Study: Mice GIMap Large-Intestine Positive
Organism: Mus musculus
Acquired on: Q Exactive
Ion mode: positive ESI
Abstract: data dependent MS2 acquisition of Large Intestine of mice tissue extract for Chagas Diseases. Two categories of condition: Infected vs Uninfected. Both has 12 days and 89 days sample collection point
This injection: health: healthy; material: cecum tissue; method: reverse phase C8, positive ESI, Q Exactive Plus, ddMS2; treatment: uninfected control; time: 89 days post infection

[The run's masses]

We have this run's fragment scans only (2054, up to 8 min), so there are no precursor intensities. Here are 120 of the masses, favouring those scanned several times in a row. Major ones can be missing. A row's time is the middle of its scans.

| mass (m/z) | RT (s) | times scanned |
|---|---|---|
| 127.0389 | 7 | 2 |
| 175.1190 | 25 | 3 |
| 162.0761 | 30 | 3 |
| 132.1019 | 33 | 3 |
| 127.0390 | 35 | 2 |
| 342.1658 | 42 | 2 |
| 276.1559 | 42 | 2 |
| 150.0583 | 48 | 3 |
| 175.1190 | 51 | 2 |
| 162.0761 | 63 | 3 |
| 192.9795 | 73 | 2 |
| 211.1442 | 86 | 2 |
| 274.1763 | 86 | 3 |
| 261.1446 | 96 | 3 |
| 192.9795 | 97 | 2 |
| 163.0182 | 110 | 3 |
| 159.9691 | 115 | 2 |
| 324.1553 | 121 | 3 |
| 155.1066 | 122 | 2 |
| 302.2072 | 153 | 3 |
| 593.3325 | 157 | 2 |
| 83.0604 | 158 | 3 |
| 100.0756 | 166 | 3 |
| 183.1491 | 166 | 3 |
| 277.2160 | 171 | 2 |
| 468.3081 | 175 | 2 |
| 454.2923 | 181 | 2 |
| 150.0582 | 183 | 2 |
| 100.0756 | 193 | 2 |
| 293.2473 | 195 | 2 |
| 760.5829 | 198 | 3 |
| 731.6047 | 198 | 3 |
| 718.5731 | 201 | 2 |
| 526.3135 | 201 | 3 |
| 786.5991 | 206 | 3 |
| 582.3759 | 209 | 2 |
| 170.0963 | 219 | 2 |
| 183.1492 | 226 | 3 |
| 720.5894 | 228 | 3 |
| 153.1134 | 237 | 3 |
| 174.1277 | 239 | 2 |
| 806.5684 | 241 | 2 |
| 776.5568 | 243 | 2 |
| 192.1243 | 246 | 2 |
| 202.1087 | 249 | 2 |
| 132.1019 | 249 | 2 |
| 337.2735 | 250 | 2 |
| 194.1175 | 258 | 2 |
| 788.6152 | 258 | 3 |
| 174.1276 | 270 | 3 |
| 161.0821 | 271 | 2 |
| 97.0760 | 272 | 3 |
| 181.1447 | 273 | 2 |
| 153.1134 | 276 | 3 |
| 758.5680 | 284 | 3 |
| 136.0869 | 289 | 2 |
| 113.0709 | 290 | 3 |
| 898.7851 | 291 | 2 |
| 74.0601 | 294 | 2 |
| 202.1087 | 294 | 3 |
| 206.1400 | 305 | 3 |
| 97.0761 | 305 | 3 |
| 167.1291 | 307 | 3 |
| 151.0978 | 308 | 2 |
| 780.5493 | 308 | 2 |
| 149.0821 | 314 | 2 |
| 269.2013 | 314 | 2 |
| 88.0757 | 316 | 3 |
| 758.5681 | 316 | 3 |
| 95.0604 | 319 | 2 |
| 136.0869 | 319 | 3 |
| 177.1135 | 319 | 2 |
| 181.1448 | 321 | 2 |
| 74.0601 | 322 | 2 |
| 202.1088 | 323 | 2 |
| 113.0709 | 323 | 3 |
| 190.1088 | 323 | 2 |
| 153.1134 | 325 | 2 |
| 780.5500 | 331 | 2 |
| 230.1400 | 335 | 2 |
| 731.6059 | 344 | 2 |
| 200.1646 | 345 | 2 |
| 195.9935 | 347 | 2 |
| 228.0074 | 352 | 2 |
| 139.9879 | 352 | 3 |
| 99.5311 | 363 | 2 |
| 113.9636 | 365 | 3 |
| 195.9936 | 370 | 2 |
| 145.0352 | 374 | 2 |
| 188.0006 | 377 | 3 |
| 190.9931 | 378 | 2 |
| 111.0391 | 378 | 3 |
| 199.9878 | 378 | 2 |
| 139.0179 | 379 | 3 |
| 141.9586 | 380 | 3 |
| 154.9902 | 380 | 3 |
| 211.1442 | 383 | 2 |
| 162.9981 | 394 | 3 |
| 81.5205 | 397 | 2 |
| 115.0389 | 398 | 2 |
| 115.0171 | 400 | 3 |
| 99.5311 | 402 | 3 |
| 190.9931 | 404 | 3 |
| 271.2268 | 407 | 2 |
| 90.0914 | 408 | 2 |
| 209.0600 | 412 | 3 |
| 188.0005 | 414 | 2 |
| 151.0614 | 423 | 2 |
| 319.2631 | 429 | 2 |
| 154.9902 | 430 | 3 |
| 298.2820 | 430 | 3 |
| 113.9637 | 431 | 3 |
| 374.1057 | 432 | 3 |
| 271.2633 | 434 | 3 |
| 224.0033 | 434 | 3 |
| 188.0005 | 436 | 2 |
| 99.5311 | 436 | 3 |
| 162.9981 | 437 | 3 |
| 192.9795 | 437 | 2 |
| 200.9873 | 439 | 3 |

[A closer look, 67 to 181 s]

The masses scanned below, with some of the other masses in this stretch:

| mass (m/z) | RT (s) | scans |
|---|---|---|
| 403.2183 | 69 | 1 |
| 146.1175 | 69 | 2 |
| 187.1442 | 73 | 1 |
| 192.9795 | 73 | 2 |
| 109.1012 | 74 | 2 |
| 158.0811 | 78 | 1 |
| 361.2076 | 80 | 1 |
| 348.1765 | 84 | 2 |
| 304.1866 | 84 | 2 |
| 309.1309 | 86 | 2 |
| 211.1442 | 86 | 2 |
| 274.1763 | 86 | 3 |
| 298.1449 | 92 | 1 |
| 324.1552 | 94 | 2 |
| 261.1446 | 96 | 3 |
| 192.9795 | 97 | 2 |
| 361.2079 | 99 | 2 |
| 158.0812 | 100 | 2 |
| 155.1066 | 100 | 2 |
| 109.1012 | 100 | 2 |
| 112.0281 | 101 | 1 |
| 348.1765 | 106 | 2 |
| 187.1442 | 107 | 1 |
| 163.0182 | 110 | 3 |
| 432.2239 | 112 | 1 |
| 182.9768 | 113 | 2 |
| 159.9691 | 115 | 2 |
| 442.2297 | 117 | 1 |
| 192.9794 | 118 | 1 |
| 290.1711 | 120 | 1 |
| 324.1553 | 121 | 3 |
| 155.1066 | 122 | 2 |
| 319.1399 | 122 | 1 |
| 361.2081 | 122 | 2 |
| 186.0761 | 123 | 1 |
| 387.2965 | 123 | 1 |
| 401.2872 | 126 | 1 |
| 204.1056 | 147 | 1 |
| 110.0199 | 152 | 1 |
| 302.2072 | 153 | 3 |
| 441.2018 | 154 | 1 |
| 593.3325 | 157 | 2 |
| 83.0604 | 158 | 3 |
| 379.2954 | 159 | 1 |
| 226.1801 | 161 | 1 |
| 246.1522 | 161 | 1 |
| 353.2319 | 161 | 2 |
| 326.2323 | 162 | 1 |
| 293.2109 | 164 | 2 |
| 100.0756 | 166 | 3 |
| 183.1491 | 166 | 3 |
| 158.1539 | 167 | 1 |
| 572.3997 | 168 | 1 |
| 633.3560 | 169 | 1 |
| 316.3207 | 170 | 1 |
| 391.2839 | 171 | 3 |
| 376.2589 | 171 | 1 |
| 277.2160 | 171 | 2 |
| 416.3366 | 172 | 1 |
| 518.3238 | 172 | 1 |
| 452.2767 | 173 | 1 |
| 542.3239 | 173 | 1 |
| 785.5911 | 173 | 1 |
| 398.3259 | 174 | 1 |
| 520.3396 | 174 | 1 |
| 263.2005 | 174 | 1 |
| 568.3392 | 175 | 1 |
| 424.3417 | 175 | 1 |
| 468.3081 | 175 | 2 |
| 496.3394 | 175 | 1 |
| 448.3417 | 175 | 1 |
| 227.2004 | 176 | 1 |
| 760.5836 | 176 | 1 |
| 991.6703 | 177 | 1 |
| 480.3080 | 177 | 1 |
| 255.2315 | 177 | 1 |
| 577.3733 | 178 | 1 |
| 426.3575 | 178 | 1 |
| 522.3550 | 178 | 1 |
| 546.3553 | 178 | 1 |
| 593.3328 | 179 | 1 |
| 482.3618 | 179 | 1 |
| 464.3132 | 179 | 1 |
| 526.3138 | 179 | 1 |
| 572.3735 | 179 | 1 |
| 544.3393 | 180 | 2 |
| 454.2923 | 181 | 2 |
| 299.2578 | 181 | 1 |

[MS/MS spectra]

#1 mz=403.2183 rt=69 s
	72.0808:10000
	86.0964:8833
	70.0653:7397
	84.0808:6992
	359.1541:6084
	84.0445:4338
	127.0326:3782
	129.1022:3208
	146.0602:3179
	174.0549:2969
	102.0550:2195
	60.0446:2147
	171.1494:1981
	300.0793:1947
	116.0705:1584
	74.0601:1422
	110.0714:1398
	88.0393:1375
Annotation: Tentative composition C17H31N4O7+. Another ion of the same compound would help confirm this. (p = 0.85).
Fragment ions:
m/z 174.0549 C10H8NO2+
m/z 171.1494 C9H19N2O+
m/z 146.0602 C9H8NO+
m/z 129.1022 C6H13N2O+
m/z 116.0705 C5H10NO2+
m/z 110.0714 C5H8N3+
m/z 102.0550 C4H8NO2+
m/z 88.0393 C3H6NO2+
m/z 86.0964 C5H12N+
m/z 84.0808 C5H10N+
m/z 84.0445 C4H6NO+
m/z 74.0601 C3H8NO+
m/z 72.0808 C4H10N+
m/z 70.0653 C4H8N+
m/z 60.0446 C2H6NO+

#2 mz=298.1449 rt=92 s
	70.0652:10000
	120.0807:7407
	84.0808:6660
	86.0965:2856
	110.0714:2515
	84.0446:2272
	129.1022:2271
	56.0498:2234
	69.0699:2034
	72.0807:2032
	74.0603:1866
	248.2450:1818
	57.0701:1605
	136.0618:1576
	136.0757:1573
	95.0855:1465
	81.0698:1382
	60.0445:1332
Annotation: Low-mass fragments fit 136.0757 C8H10NO+, 136.0618 C5H6N5+, 129.1022 C6H13N2O+, 120.0807 C8H10N+, 110.0714 C5H8N3+, 95.0855 C7H11+, 86.0965 C5H12N+, 84.0808 C5H10N+, 84.0446 C4H6NO+, 81.0698 C6H9+, 74.0603 C3H8NO+, 72.0807 C4H10N+, 70.0652 C4H8N+, 69.0699 C5H9+, 60.0445 C2H6NO+, 57.0701 C4H9+, 56.0498 C3H6N+. Commonly read as 136.0757 (tyrosine immonium), 136.0618 (protonated adenine), 120.0807 (phenylalanine immonium), though other structures fit.

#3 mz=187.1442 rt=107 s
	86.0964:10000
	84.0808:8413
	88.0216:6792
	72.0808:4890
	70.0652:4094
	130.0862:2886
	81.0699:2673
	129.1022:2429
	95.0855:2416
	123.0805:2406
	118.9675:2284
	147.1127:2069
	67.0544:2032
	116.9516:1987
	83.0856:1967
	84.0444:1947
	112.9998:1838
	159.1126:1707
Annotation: Tentative composition C9H19N2O2+. (p = 0.52).
Fragment ions:
m/z 159.1126 C7H15N2O2+ (loss of C2H4)
m/z 147.1127 C6H15N2O2+ (loss of C3H4)
m/z 130.0862 C6H12NO2+ (loss of C3H7N)
m/z 129.1022 C6H13N2O+ (loss of C3H6O)
m/z 123.0805 C8H11O+
m/z 95.0855 C7H11+ (loss of C2H8N2O2)
m/z 86.0964 C5H12N+ (loss of C4H7NO2)
m/z 84.0808 C5H10N+ (loss of C4H9NO2)
m/z 84.0444 C4H6NO+ (loss of C5H13NO)
m/z 83.0856 C6H11+ (loss of C3H8N2O2)
m/z 81.0699 C6H9+ (loss of C3H10N2O2)
m/z 72.0808 C4H10N+ (loss of C5H9NO2)
m/z 70.0652 C4H8N+ (loss of C5H11NO2)
m/z 67.0544 C5H7+ (loss of C4H12N2O2)

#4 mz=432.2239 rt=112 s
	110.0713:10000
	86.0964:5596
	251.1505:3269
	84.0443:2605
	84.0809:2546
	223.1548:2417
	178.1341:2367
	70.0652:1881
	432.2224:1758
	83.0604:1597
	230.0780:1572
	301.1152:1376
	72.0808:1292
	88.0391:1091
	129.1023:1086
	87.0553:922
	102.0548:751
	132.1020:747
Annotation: Tentative composition C21H30N5O5+. (p = 0.75).
Fragment ions:
m/z 432.2224 precursor
m/z 251.1505 C12H19N4O2+ (loss of C9H11NO3)
m/z 230.0780 C8H12N3O5+
m/z 178.1341 C10H16N3+
m/z 132.1020 C6H14NO2+
m/z 129.1023 C6H13N2O+
m/z 110.0713 C5H8N3+
m/z 102.0548 C4H8NO2+
m/z 88.0391 C3H6NO2+
m/z 87.0553 C3H7N2O+
m/z 86.0964 C5H12N+
m/z 84.0809 C5H10N+
m/z 84.0443 C4H6NO+
m/z 83.0604 C4H7N2+
m/z 72.0808 C4H10N+
m/z 70.0652 C4H8N+

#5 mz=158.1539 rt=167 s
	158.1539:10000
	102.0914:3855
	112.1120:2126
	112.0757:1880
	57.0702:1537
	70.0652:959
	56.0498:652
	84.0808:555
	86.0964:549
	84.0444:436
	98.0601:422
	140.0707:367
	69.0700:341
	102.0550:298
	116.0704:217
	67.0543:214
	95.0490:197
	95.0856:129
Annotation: C9H20NO+; most likely C9H19NO as [M+H]+. No structure assigned. (p = 0.99).
Ranked candidates for C9H19NO [M+H]+:
N,N-dibutylformamide, CCCCN(C=O)CCCC 0.12
N-(2-methylpropyl)pentanamide, CCCCC(=O)NCC(C)C 0.04
none of these 0.84
Fragment ions:
m/z 158.1539 precursor
m/z 112.1120 C7H14N+ (loss of C2H6O)
m/z 102.0914 C5H12NO+ (loss of C4H8)
m/z 86.0964 C5H12N+ (loss of C4H8O)
m/z 84.0808 C5H10N+ (loss of C4H10O)
m/z 70.0652 C4H8N+ (loss of C5H12O)
m/z 69.0700 C5H9+ (loss of C4H11NO)
m/z 67.0543 C5H7+
m/z 57.0702 C4H9+ (loss of C5H11NO)
m/z 56.0498 C3H6N+ (loss of C6H14O)

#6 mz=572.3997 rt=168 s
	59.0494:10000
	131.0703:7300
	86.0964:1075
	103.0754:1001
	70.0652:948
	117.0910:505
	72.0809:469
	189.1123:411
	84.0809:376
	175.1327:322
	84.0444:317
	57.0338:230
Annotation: C27H58NO11+; most likely C27H54O11 as [M+NH4]+. No structure assigned. (p = 0.97).
Ranked candidates for C27H54O11 [M+NH4]+:
CC(O)COC(C)COC(C)COC(C)COC(C)COC(C)COC(C)COC(C)COC(C)C(=O)O (in silico) 0.10
CC(O)COC(C)COC(C)COC(C)C(=O)OC(C)COC(C)COC(C)COC(C)COC(C)CO 0.08
CC(O)COC(C)COC(C)COC(C)COC(C)COC(C)COC(C)COC(C)COCCC(=O)O 0.07
none of these 0.75
Fragment ions:
m/z 189.1123 C9H17O4+
m/z 131.0703 C6H11O3+
m/z 117.0910 C6H13O2+
m/z 103.0754 C5H11O2+
m/z 59.0494 C3H7O+

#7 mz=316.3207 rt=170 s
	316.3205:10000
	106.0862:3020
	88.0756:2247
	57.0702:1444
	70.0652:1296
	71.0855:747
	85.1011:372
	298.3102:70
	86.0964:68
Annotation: Composition C19H42NO2+; not identified further. (p = 1.00).
Fragment ions:
m/z 316.3205 precursor
m/z 85.1011 C6H13+
m/z 71.0855 C5H11+
m/z 57.0702 C4H9+

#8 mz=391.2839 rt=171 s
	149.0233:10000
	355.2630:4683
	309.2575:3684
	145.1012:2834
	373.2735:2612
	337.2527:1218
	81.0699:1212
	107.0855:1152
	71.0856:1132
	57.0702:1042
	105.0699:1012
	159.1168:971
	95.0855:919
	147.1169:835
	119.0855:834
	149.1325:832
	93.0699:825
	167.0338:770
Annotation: Composition C24H39O4+; not identified further. (p = 1.00). Class: Steroids and steroid derivatives.
Fragment ions:
m/z 373.2735 C24H37O3+ (loss of H2O)
m/z 355.2630 C24H35O2+ (loss of 2 H2O)
m/z 337.2527 C24H33O+ (loss of 3 H2O)
m/z 309.2575 C23H33+
m/z 167.0338 C8H7O4+
m/z 159.1168 C12H15+
m/z 149.1325 C11H17+
m/z 149.0233 C8H5O3+
m/z 147.1169 C11H15+
m/z 145.1012 C11H13+
m/z 119.0855 C9H11+
m/z 107.0855 C8H11+
m/z 105.0699 C8H9+
m/z 95.0855 C7H11+
m/z 93.0699 C7H9+
m/z 81.0699 C6H9+
m/z 71.0856 C5H11+
m/z 57.0702 C4H9+

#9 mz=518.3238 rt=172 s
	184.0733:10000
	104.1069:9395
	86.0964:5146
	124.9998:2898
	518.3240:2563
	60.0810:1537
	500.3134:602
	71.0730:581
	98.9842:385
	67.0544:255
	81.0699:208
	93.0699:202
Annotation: Composition C24H50NNaO7P+; not identified further. (p = 0.95). Class: Glycerophospholipids. Another ion of the same compound would help confirm this.
Fragment ions:
m/z 518.3240 precursor
m/z 104.1069 C5H14NO+
m/z 86.0964 C5H12N+
m/z 60.0810 C3H10N+

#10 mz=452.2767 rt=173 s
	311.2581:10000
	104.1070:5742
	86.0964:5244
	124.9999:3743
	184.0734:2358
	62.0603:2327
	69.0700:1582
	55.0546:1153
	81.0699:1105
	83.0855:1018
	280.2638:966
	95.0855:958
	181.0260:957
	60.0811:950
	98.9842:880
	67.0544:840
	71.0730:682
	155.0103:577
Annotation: Composition C21H43NO7P+; not identified further. (p = 0.99). Class: Glycerophospholipids.
Fragment ions:
m/z 311.2581 C19H35O3+ (loss of C2H8NO4P)
m/z 280.2638 C18H34NO+ (loss of C3H9O6P)
m/z 184.0734 C5H15NO4P+
m/z 181.0260 C5H10O5P+
m/z 155.0103 C3H8O5P+
m/z 124.9999 C2H6O4P+
m/z 104.1070 C5H14NO+
m/z 98.9842 H4O4P+
m/z 95.0855 C7H11+
m/z 86.0964 C5H12N+
m/z 83.0855 C6H11+
m/z 81.0699 C6H9+
m/z 69.0700 C5H9+
m/z 67.0544 C5H7+
m/z 62.0603 C2H8NO+
m/z 60.0811 C3H10N+
m/z 55.0546 C4H7+

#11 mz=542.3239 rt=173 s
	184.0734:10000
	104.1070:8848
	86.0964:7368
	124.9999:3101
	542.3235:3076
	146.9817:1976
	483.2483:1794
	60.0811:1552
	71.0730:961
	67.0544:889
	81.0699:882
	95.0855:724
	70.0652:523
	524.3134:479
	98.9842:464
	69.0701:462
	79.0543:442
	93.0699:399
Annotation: Composition C28H49NO7P+; not identified further. (p = 1.00). Class: Glycerophospholipids.
Fragment ions:
m/z 542.3235 precursor
m/z 524.3134 C28H47NO6P+ (loss of H2O)
m/z 184.0734 C5H15NO4P+
m/z 124.9999 C2H6O4P+
m/z 104.1070 C5H14NO+
m/z 98.9842 H4O4P+
m/z 95.0855 C7H11+
m/z 86.0964 C5H12N+
m/z 81.0699 C6H9+
m/z 79.0543 C6H7+
m/z 70.0652 C4H8N+
m/z 69.0701 C5H9+
m/z 67.0544 C5H7+
m/z 60.0811 C3H10N+

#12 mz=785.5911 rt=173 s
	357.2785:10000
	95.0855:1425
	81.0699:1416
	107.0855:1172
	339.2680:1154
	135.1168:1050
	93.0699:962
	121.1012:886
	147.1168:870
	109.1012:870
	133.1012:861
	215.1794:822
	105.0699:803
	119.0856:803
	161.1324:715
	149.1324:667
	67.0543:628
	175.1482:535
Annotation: Composition C48H81O8+; not identified further. (p = 1.00). Class: Steroids and steroid derivatives.
Fragment ions:
m/z 357.2785 C24H37O2+
m/z 339.2680 C24H35O+
m/z 215.1794 C16H23+
m/z 175.1482 C13H19+
m/z 161.1324 C12H17+
m/z 149.1324 C11H17+
m/z 147.1168 C11H15+
m/z 135.1168 C10H15+
m/z 133.1012 C10H13+
m/z 121.1012 C9H13+
m/z 119.0856 C9H11+
m/z 109.1012 C8H13+
m/z 107.0855 C8H11+
m/z 105.0699 C8H9+
m/z 95.0855 C7H11+
m/z 93.0699 C7H9+
m/z 81.0699 C6H9+
m/z 67.0543 C5H7+

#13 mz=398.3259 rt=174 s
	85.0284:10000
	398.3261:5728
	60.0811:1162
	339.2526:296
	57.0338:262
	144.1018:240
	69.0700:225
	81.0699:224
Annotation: Composition C23H44NO4+; not identified further. (p = 1.00). Class: Fatty Acyls.
Fragment ions:
m/z 398.3261 precursor
m/z 85.0284 C4H5O2+
m/z 60.0811 C3H10N+

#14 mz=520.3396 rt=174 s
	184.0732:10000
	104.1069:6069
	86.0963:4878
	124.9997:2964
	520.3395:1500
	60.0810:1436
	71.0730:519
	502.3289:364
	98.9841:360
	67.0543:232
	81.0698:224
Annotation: Lipid: LPC 18:2 (C26H50NO7P, [M+H]+). The chain is known only by its carbons and double bonds.
Fragment ions:
m/z 520.3395 precursor
m/z 184.0732 C5H15NO4P+
m/z 124.9997 C2H6O4P+
m/z 104.1069 C5H14NO+
m/z 86.0963 C5H12N+
m/z 60.0810 C3H10N+

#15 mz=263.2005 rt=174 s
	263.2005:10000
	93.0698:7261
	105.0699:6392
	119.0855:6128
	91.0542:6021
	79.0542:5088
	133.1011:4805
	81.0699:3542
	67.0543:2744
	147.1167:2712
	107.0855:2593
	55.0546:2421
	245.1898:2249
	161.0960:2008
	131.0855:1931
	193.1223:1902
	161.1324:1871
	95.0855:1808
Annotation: Composition C17H27O2+; not identified further. (p = 1.00).
Fragment ions:
m/z 263.2005 precursor
m/z 245.1898 C17H25O+ (loss of H2O)
m/z 193.1223 C12H17O2+ (loss of C5H10)
m/z 161.1324 C12H17+ (loss of C5H10O2)
m/z 161.0960 C11H13O+ (loss of C6H14O)
m/z 147.1167 C11H15+ (loss of C6H12O2)
m/z 133.1011 C10H13+ (loss of C7H14O2)
m/z 131.0855 C10H11+ (loss of C7H16O2)
m/z 119.0855 C9H11+ (loss of C8H16O2)
m/z 107.0855 C8H11+ (loss of C9H16O2)
m/z 105.0699 C8H9+ (loss of C9H18O2)
m/z 95.0855 C7H11+ (loss of C10H16O2)
m/z 93.0698 C7H9+ (loss of C10H18O2)
m/z 91.0542 C7H7+ (loss of C10H20O2)
m/z 81.0699 C6H9+ (loss of C11H18O2)
m/z 79.0542 C6H7+ (loss of C11H20O2)
m/z 67.0543 C5H7+ (loss of C12H20O2)
m/z 55.0546 C4H7+

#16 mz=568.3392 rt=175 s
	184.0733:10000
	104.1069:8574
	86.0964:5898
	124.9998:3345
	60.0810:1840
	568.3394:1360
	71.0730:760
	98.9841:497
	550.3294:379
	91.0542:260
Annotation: LPC 22:6, C30H50NO7P, [M+H]+; lysophosphatidylcholine by its class-specific fragments.
Fragment ions:
m/z 568.3394 precursor
m/z 184.0733 C5H15NO4P+
m/z 124.9998 C2H6O4P+
m/z 104.1069 C5H14NO+
m/z 98.9841 H4O4P+
m/z 86.0964 C5H12N+
m/z 60.0810 C3H10N+

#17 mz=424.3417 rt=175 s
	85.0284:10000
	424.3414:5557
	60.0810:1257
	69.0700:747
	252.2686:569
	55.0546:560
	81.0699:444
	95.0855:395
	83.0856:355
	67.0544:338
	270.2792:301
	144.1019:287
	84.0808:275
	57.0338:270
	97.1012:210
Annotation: Composition C25H46NO4+; not identified further. (p = 0.99). Class: Fatty Acyls.
Fragment ions:
m/z 424.3414 precursor
m/z 252.2686 C17H34N+ (loss of C8H12O4)
m/z 85.0284 C4H5O2+
m/z 81.0699 C6H9+
m/z 69.0700 C5H9+
m/z 60.0810 C3H10N+
m/z 55.0546 C4H7+

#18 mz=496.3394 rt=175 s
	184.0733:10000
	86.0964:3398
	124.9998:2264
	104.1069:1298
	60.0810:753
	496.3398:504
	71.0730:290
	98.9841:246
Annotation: Fragments are those of a lysophosphatidylcholine. Mass fits LPC 16:0, C24H50NO7P, as [M+H]+. Branching and the place of the chain on the backbone are not determined.
Fragment ions:
m/z 496.3398 precursor
m/z 184.0733 C5H15NO4P+
m/z 124.9998 C2H6O4P+
m/z 104.1069 C5H14NO+
m/z 86.0964 C5H12N+
m/z 60.0810 C3H10N+

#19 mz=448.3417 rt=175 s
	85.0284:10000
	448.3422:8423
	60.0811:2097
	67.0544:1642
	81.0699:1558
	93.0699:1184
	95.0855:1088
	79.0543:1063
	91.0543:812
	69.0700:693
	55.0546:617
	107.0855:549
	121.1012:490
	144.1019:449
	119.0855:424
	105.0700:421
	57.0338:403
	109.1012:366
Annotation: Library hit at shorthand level: CAR 20:4 | C27H45NO4 | [M+H]+. (acylcarnitine).
Fragment ions:
m/z 448.3422 precursor
m/z 144.1019 C7H14NO2+
m/z 121.1012 C9H13+
m/z 119.0855 C9H11+
m/z 109.1012 C8H13+
m/z 107.0855 C8H11+
m/z 105.0700 C8H9+
m/z 95.0855 C7H11+
m/z 93.0699 C7H9+
m/z 91.0543 C7H7+
m/z 85.0284 C4H5O2+
m/z 81.0699 C6H9+
m/z 79.0543 C6H7+
m/z 69.0700 C5H9+
m/z 67.0544 C5H7+
m/z 60.0811 C3H10N+
m/z 57.0338 C3H5O+
m/z 55.0546 C4H7+

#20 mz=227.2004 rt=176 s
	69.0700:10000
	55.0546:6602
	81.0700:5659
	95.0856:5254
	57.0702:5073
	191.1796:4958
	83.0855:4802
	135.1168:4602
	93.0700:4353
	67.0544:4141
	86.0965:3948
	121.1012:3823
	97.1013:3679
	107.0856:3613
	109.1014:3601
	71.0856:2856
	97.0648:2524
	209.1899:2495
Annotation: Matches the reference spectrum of FA 14:1: C14H26O2, ion [M+H]+. (fatty acid).
Fragment ions:
m/z 209.1899 C14H25O+ (loss of H2O)
m/z 191.1796 C14H23+ (loss of 2 H2O)
m/z 121.1012 C9H13+
m/z 109.1014 C8H13+ (loss of C6H14O2)
m/z 107.0856 C8H11+
m/z 97.1013 C7H13+ (loss of C7H14O2)
m/z 97.0648 C6H9O+ (loss of C8H18O)
m/z 95.0856 C7H11+ (loss of C7H16O2)
m/z 93.0700 C7H9+
m/z 83.0855 C6H11+ (loss of C8H16O2)
m/z 81.0700 C6H9+ (loss of C8H18O2)
m/z 71.0856 C5H11+ (loss of C9H16O2)
m/z 69.0700 C5H9+ (loss of C9H18O2)
m/z 67.0544 C5H7+ (loss of C9H20O2)
m/z 57.0702 C4H9+ (loss of C10H18O2)
m/z 55.0546 C4H7+ (loss of C10H20O2)

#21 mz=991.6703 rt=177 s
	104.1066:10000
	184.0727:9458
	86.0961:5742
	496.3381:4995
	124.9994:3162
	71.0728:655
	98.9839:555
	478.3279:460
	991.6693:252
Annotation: Composition C48H101N2O14P2+; not identified further. (p = 0.98). Class: Glycerophospholipids.
Fragment ions:
m/z 991.6693 precursor
m/z 478.3279 C24H49NO6P+
m/z 184.0727 C5H15NO4P+
m/z 124.9994 C2H6O4P+
m/z 104.1066 C5H14NO+
m/z 98.9839 H4O4P+
m/z 86.0961 C5H12N+

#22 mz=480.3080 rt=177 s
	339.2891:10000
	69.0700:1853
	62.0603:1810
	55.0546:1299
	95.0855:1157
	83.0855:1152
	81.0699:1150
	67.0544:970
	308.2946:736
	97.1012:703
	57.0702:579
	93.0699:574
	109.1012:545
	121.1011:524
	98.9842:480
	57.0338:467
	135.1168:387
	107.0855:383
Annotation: Lipid: LPE 18:1 (C23H46NO7P, [M+H]+).
Fragment ions:
m/z 339.2891 C21H39O3+ (loss of C2H8NO4P)
m/z 308.2946 C20H38NO+ (loss of C3H9O6P)
m/z 121.1011 C9H13+
m/z 109.1012 C8H13+
m/z 98.9842 H4O4P+
m/z 97.1012 C7H13+
m/z 95.0855 C7H11+
m/z 93.0699 C7H9+
m/z 83.0855 C6H11+
m/z 81.0699 C6H9+
m/z 69.0700 C5H9+
m/z 67.0544 C5H7+
m/z 62.0603 C2H8NO+
m/z 57.0702 C4H9+
m/z 57.0338 C3H5O+
m/z 55.0546 C4H7+

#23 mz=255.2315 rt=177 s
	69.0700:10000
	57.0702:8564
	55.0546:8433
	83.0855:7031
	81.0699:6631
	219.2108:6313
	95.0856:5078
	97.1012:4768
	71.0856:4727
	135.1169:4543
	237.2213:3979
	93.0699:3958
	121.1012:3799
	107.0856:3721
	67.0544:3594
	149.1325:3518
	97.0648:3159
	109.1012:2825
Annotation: Composition C16H31O2+; not identified further. (p = 1.00). Class: Fatty Acyls.
Fragment ions:
m/z 237.2213 C16H29O+ (loss of H2O)
m/z 219.2108 C16H27+ (loss of 2 H2O)
m/z 135.1169 C10H15+
m/z 121.1012 C9H13+
m/z 109.1012 C8H13+ (loss of C8H18O2)
m/z 107.0856 C8H11+
m/z 97.1012 C7H13+ (loss of C9H18O2)
m/z 97.0648 C6H9O+ (loss of C10H22O)
m/z 95.0856 C7H11+ (loss of C9H20O2)
m/z 93.0699 C7H9+
m/z 83.0855 C6H11+ (loss of C10H20O2)
m/z 81.0699 C6H9+ (loss of C10H22O2)
m/z 71.0856 C5H11+ (loss of C11H20O2)
m/z 69.0700 C5H9+ (loss of C11H22O2)
m/z 67.0544 C5H7+ (loss of C11H24O2)
m/z 57.0702 C4H9+ (loss of C12H22O2)
m/z 55.0546 C4H7+

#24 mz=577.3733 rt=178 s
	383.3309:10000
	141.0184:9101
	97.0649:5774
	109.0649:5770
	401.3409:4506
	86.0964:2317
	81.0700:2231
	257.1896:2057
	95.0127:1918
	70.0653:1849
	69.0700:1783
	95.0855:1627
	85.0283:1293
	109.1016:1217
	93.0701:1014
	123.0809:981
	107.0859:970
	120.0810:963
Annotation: Precursor loses C6H8O6 to 401.3409. Low-mass fragments fit 141.0184 C6H5O4+, 123.0809 C8H11O+, 120.0810 C8H10N+, 109.1016 C8H13+, 109.0649 C7H9O+, 107.0859 C8H11+, 97.0649 C6H9O+, 95.0855 C7H11+, 95.0127 C5H3O2+, 93.0701 C7H9+, 86.0964 C5H12N+, 85.0283 C4H5O2+, 81.0700 C6H9+, 70.0653 C4H8N+, 69.0700 C5H9+. Commonly read as 86.0964 (leucine or isoleucine immonium), 70.0653 (proline immonium), though other structures fit.

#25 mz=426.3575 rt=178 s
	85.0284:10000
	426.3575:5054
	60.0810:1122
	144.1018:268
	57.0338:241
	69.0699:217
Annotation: Composition C25H48NO4+; not identified further. (p = 1.00). Class: Fatty Acyls.
Fragment ions:
m/z 426.3575 precursor
m/z 85.0284 C4H5O2+
m/z 60.0810 C3H10N+

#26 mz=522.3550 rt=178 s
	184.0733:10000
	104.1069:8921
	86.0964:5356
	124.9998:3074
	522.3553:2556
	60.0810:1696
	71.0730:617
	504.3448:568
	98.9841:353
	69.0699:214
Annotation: Level 3: LPC 18:1 | C26H52NO7P | [M+H]+. The chain is known only by its carbons and double bonds.
Fragment ions:
m/z 522.3553 precursor
m/z 504.3448 C26H51NO6P+ (loss of H2O)
m/z 184.0733 C5H15NO4P+
m/z 124.9998 C2H6O4P+
m/z 104.1069 C5H14NO+
m/z 86.0964 C5H12N+
m/z 60.0810 C3H10N+

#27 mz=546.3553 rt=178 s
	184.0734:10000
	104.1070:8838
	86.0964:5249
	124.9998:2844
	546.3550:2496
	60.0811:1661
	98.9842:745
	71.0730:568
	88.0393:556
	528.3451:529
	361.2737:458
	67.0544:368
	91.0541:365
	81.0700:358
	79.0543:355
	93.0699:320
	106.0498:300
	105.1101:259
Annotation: [M+H]+ of LPC 20:3, C28H52NO7P (rule-based lipid annotation).
Fragment ions:
m/z 546.3550 precursor
m/z 528.3451 C28H51NO6P+ (loss of H2O)
m/z 361.2737 C23H37O3+
m/z 184.0734 C5H15NO4P+
m/z 124.9998 C2H6O4P+
m/z 104.1070 C5H14NO+
m/z 98.9842 H4O4P+
m/z 88.0393 C3H6NO2+
m/z 86.0964 C5H12N+
m/z 60.0811 C3H10N+

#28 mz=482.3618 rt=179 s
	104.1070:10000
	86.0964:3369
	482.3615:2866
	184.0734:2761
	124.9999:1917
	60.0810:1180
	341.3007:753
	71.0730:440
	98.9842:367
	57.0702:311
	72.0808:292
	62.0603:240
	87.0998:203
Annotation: C24H52NO6P, seen as [M+H]+: LPC O-16:0. Class: ether lysophosphatidylcholine.
Fragment ions:
m/z 482.3615 precursor
m/z 184.0734 C5H15NO4P+
m/z 124.9999 C2H6O4P+
m/z 104.1070 C5H14NO+
m/z 86.0964 C5H12N+
m/z 60.0810 C3H10N+
m/z 57.0702 C4H9+

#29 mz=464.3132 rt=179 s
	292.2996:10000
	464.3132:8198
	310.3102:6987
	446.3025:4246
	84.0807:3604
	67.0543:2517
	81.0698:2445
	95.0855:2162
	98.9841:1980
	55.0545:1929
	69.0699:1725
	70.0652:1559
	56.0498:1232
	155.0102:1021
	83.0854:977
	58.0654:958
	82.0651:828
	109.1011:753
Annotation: C23H47NO6P+; most likely C23H46NO6P as [M+H]+. No structure assigned. (p = 0.96). Class: Glycerophospholipids.
Ranked candidates for C23H46NO6P [M+H]+:
CCCCCC=CCC=CCCCCCCCCNCCOP(=O)(O)OCC(O)CO (in silico) 0.13
none of these 0.87
Fragment ions:
m/z 464.3132 precursor
m/z 446.3025 C23H45NO5P+ (loss of H2O)
m/z 310.3102 C20H40NO+ (loss of C3H7O5P)
m/z 292.2996 C20H38N+ (loss of C3H9O6P)
m/z 155.0102 C3H8O5P+
m/z 109.1011 C8H13+
m/z 98.9841 H4O4P+
m/z 95.0855 C7H11+
m/z 84.0807 C5H10N+
m/z 83.0854 C6H11+
m/z 82.0651 C5H8N+
m/z 81.0698 C6H9+
m/z 70.0652 C4H8N+
m/z 69.0699 C5H9+
m/z 67.0543 C5H7+
m/z 58.0654 C3H8N+
m/z 56.0498 C3H6N+
m/z 55.0545 C4H7+

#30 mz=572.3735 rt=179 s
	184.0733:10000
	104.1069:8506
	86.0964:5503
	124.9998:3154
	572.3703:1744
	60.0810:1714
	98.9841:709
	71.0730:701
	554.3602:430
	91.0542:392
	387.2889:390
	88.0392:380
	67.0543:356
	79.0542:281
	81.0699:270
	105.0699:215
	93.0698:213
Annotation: lysophosphatidylcholine; LPC 22:4; C30H54NO7P; [M+H]+.
Fragment ions:
m/z 572.3703 precursor
m/z 554.3602 C30H53NO6P+ (loss of H2O)
m/z 184.0733 C5H15NO4P+
m/z 124.9998 C2H6O4P+
m/z 104.1069 C5H14NO+
m/z 98.9841 H4O4P+
m/z 86.0964 C5H12N+
m/z 60.0810 C3H10N+

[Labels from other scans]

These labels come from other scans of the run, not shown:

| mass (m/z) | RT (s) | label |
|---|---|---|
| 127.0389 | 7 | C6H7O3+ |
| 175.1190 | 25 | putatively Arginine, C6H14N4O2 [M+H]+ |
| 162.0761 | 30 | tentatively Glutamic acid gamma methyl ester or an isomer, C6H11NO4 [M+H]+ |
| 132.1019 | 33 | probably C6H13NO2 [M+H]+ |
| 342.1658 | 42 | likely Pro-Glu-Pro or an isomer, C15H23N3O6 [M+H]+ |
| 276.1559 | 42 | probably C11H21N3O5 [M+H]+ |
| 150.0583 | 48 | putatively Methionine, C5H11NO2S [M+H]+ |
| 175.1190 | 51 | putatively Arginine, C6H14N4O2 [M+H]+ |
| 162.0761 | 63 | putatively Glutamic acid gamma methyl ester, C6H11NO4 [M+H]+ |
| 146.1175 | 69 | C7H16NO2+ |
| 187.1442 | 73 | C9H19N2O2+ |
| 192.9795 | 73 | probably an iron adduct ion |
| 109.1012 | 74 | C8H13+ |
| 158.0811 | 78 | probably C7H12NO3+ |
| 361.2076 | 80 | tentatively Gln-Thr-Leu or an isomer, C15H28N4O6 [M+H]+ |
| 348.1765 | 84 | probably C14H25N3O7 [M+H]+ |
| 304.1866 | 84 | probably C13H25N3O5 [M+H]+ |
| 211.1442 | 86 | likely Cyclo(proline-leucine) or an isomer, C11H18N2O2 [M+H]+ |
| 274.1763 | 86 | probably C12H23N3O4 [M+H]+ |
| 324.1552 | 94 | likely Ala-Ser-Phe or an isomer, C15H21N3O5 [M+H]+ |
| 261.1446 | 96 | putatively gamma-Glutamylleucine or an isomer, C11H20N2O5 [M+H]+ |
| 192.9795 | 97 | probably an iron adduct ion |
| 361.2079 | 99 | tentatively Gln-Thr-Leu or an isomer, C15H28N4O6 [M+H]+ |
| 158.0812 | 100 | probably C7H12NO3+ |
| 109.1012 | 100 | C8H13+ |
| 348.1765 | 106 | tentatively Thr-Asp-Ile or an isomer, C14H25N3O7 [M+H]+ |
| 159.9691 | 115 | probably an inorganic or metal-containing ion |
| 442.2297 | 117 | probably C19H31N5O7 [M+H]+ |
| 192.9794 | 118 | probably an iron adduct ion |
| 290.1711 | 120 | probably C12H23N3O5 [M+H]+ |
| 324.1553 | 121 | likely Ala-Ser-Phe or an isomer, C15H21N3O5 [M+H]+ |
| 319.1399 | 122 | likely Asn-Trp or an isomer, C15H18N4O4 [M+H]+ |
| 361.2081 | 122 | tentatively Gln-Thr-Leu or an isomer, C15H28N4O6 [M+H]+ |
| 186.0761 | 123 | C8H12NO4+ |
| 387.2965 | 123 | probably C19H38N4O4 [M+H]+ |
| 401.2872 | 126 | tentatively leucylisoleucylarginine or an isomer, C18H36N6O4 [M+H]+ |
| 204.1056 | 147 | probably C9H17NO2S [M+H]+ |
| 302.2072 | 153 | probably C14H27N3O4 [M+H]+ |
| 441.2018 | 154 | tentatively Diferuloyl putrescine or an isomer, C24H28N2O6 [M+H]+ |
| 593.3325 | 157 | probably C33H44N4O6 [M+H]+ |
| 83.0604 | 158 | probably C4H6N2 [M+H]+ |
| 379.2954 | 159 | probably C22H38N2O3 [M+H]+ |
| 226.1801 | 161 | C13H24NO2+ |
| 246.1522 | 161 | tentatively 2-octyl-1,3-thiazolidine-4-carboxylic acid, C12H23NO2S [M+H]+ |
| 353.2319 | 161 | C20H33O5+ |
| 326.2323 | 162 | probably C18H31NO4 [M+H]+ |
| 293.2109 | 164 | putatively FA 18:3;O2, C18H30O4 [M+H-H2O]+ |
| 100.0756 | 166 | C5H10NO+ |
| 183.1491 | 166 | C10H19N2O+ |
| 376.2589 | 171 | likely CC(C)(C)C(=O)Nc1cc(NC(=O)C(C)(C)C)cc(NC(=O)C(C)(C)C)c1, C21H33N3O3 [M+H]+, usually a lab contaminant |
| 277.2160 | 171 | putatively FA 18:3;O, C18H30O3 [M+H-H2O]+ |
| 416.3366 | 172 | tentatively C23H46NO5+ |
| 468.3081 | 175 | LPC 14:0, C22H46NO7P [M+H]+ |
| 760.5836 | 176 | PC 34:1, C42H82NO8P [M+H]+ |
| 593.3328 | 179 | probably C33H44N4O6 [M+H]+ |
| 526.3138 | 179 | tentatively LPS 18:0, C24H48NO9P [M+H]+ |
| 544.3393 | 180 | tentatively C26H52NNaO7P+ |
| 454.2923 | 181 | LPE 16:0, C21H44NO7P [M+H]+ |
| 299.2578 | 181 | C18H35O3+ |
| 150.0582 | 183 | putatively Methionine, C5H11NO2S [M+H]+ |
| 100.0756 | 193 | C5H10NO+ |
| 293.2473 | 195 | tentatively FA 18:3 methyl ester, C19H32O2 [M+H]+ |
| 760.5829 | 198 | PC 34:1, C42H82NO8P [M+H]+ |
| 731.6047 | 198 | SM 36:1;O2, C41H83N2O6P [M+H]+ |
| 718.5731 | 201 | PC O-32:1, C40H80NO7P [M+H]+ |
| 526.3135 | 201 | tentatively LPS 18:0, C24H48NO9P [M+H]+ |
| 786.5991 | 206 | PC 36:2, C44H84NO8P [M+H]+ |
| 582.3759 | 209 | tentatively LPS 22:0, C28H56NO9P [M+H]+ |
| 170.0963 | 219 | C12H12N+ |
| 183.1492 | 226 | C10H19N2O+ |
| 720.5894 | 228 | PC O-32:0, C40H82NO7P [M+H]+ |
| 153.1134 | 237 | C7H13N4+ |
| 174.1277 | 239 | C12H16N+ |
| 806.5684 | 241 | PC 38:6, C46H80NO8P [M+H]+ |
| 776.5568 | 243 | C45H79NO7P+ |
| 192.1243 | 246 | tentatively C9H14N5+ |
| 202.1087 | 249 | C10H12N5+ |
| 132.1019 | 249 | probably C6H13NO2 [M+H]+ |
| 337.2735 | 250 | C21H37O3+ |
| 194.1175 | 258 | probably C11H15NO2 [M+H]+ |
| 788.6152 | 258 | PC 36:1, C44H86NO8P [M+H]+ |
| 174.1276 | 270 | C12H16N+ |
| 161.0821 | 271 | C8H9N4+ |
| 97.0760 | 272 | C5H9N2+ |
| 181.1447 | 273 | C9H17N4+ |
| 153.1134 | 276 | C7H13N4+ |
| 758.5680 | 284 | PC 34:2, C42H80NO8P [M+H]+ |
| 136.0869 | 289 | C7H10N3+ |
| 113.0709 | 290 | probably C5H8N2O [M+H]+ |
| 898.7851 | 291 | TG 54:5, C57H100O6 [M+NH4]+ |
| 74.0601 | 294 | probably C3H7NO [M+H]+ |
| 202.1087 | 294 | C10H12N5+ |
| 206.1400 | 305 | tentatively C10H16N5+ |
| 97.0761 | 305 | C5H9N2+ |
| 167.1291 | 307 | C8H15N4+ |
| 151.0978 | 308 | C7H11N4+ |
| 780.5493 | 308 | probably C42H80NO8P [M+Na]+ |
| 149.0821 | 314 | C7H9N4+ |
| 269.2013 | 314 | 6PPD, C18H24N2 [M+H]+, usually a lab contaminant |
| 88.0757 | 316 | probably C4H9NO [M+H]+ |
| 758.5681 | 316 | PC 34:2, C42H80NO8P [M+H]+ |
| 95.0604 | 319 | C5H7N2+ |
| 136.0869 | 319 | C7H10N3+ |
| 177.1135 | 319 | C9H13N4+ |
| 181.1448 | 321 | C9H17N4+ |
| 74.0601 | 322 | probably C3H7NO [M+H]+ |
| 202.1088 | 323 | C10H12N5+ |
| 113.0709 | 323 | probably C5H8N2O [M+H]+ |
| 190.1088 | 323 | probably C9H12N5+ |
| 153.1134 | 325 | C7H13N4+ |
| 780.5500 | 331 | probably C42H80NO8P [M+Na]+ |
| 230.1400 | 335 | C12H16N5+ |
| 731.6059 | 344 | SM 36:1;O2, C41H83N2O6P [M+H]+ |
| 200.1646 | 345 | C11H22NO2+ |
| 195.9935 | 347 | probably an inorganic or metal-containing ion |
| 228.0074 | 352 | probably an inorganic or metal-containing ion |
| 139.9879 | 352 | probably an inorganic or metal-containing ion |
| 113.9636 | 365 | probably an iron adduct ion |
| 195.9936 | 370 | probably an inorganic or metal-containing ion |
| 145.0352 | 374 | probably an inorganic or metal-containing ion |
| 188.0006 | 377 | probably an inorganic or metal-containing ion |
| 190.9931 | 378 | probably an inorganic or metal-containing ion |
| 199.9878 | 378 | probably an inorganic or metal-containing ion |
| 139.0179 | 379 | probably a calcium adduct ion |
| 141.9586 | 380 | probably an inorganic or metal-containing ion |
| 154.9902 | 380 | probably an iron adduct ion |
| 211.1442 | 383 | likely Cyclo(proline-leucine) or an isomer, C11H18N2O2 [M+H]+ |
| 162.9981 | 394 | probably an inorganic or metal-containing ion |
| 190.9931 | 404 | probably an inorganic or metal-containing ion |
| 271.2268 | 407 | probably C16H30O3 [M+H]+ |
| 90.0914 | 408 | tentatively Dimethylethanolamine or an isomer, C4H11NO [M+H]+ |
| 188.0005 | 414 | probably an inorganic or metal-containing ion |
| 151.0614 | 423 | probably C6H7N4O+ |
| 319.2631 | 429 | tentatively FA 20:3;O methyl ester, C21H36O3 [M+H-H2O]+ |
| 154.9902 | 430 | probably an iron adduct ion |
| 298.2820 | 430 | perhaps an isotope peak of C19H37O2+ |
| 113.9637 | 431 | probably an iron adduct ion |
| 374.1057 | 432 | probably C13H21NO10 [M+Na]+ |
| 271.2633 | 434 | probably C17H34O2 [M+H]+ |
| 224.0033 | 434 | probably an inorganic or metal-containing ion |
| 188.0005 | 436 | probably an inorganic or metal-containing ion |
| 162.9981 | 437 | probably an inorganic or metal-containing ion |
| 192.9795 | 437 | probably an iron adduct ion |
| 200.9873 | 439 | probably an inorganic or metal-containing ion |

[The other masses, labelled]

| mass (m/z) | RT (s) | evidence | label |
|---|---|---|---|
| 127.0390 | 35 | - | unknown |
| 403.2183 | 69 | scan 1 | tentatively C17H31N4O7+ |
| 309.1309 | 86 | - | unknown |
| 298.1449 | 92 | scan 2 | unknown |
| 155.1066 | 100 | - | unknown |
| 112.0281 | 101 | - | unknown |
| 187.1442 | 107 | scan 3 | tentatively C9H19N2O2+ |
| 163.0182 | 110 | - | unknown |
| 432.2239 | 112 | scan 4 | tentatively C21H30N5O5+ |
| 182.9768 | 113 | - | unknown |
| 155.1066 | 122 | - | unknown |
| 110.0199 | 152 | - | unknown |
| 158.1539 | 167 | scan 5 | probably C9H19NO [M+H]+ |
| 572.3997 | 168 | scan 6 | probably C27H54O11 [M+NH4]+ |
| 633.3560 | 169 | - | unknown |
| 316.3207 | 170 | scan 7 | C19H42NO2+ |
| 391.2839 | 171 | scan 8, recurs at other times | C24H39O4+ (perhaps background, or a peak's tail) |
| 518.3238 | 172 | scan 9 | probably C24H50NNaO7P+ |
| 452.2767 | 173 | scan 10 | C21H43NO7P+ |
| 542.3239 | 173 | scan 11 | C28H49NO7P+ |
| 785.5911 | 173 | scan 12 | C48H81O8+ |
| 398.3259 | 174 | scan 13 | C23H44NO4+ |
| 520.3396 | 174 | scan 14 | LPC 18:2, C26H50NO7P [M+H]+ |
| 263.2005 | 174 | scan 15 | C17H27O2+ |
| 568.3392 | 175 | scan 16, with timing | LPC 22:6, C30H50NO7P [M+H]+, though it may just be [M+Na]+ of the molecule that gives 546.3553 (LPC 20:3) |
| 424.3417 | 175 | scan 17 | C25H46NO4+ |
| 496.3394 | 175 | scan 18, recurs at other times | LPC 16:0, C24H50NO7P [M+H]+ (perhaps background, or a peak's tail) |
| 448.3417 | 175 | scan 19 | putatively CAR 20:4, C27H45NO4 [M+H]+ |
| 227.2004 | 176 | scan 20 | putatively FA 14:1, C14H26O2 [M+H]+ |
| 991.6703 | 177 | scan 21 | C48H101N2O14P2+ |
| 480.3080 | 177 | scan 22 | LPE 18:1, C23H46NO7P [M+H]+ |
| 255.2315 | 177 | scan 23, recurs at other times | C16H31O2+ (perhaps background, or a peak's tail) |
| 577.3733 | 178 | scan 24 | unknown |
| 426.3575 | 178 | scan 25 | C25H48NO4+ |
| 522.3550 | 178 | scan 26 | LPC 18:1, C26H52NO7P [M+H]+ |
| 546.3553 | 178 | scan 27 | LPC 20:3, C28H52NO7P [M+H]+ |
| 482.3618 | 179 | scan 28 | putatively LPC O-16:0, C24H52NO6P [M+H]+ |
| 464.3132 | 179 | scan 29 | probably C23H46NO6P [M+H]+ |
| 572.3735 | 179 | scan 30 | LPC 22:4, C30H54NO7P [M+H]+ |
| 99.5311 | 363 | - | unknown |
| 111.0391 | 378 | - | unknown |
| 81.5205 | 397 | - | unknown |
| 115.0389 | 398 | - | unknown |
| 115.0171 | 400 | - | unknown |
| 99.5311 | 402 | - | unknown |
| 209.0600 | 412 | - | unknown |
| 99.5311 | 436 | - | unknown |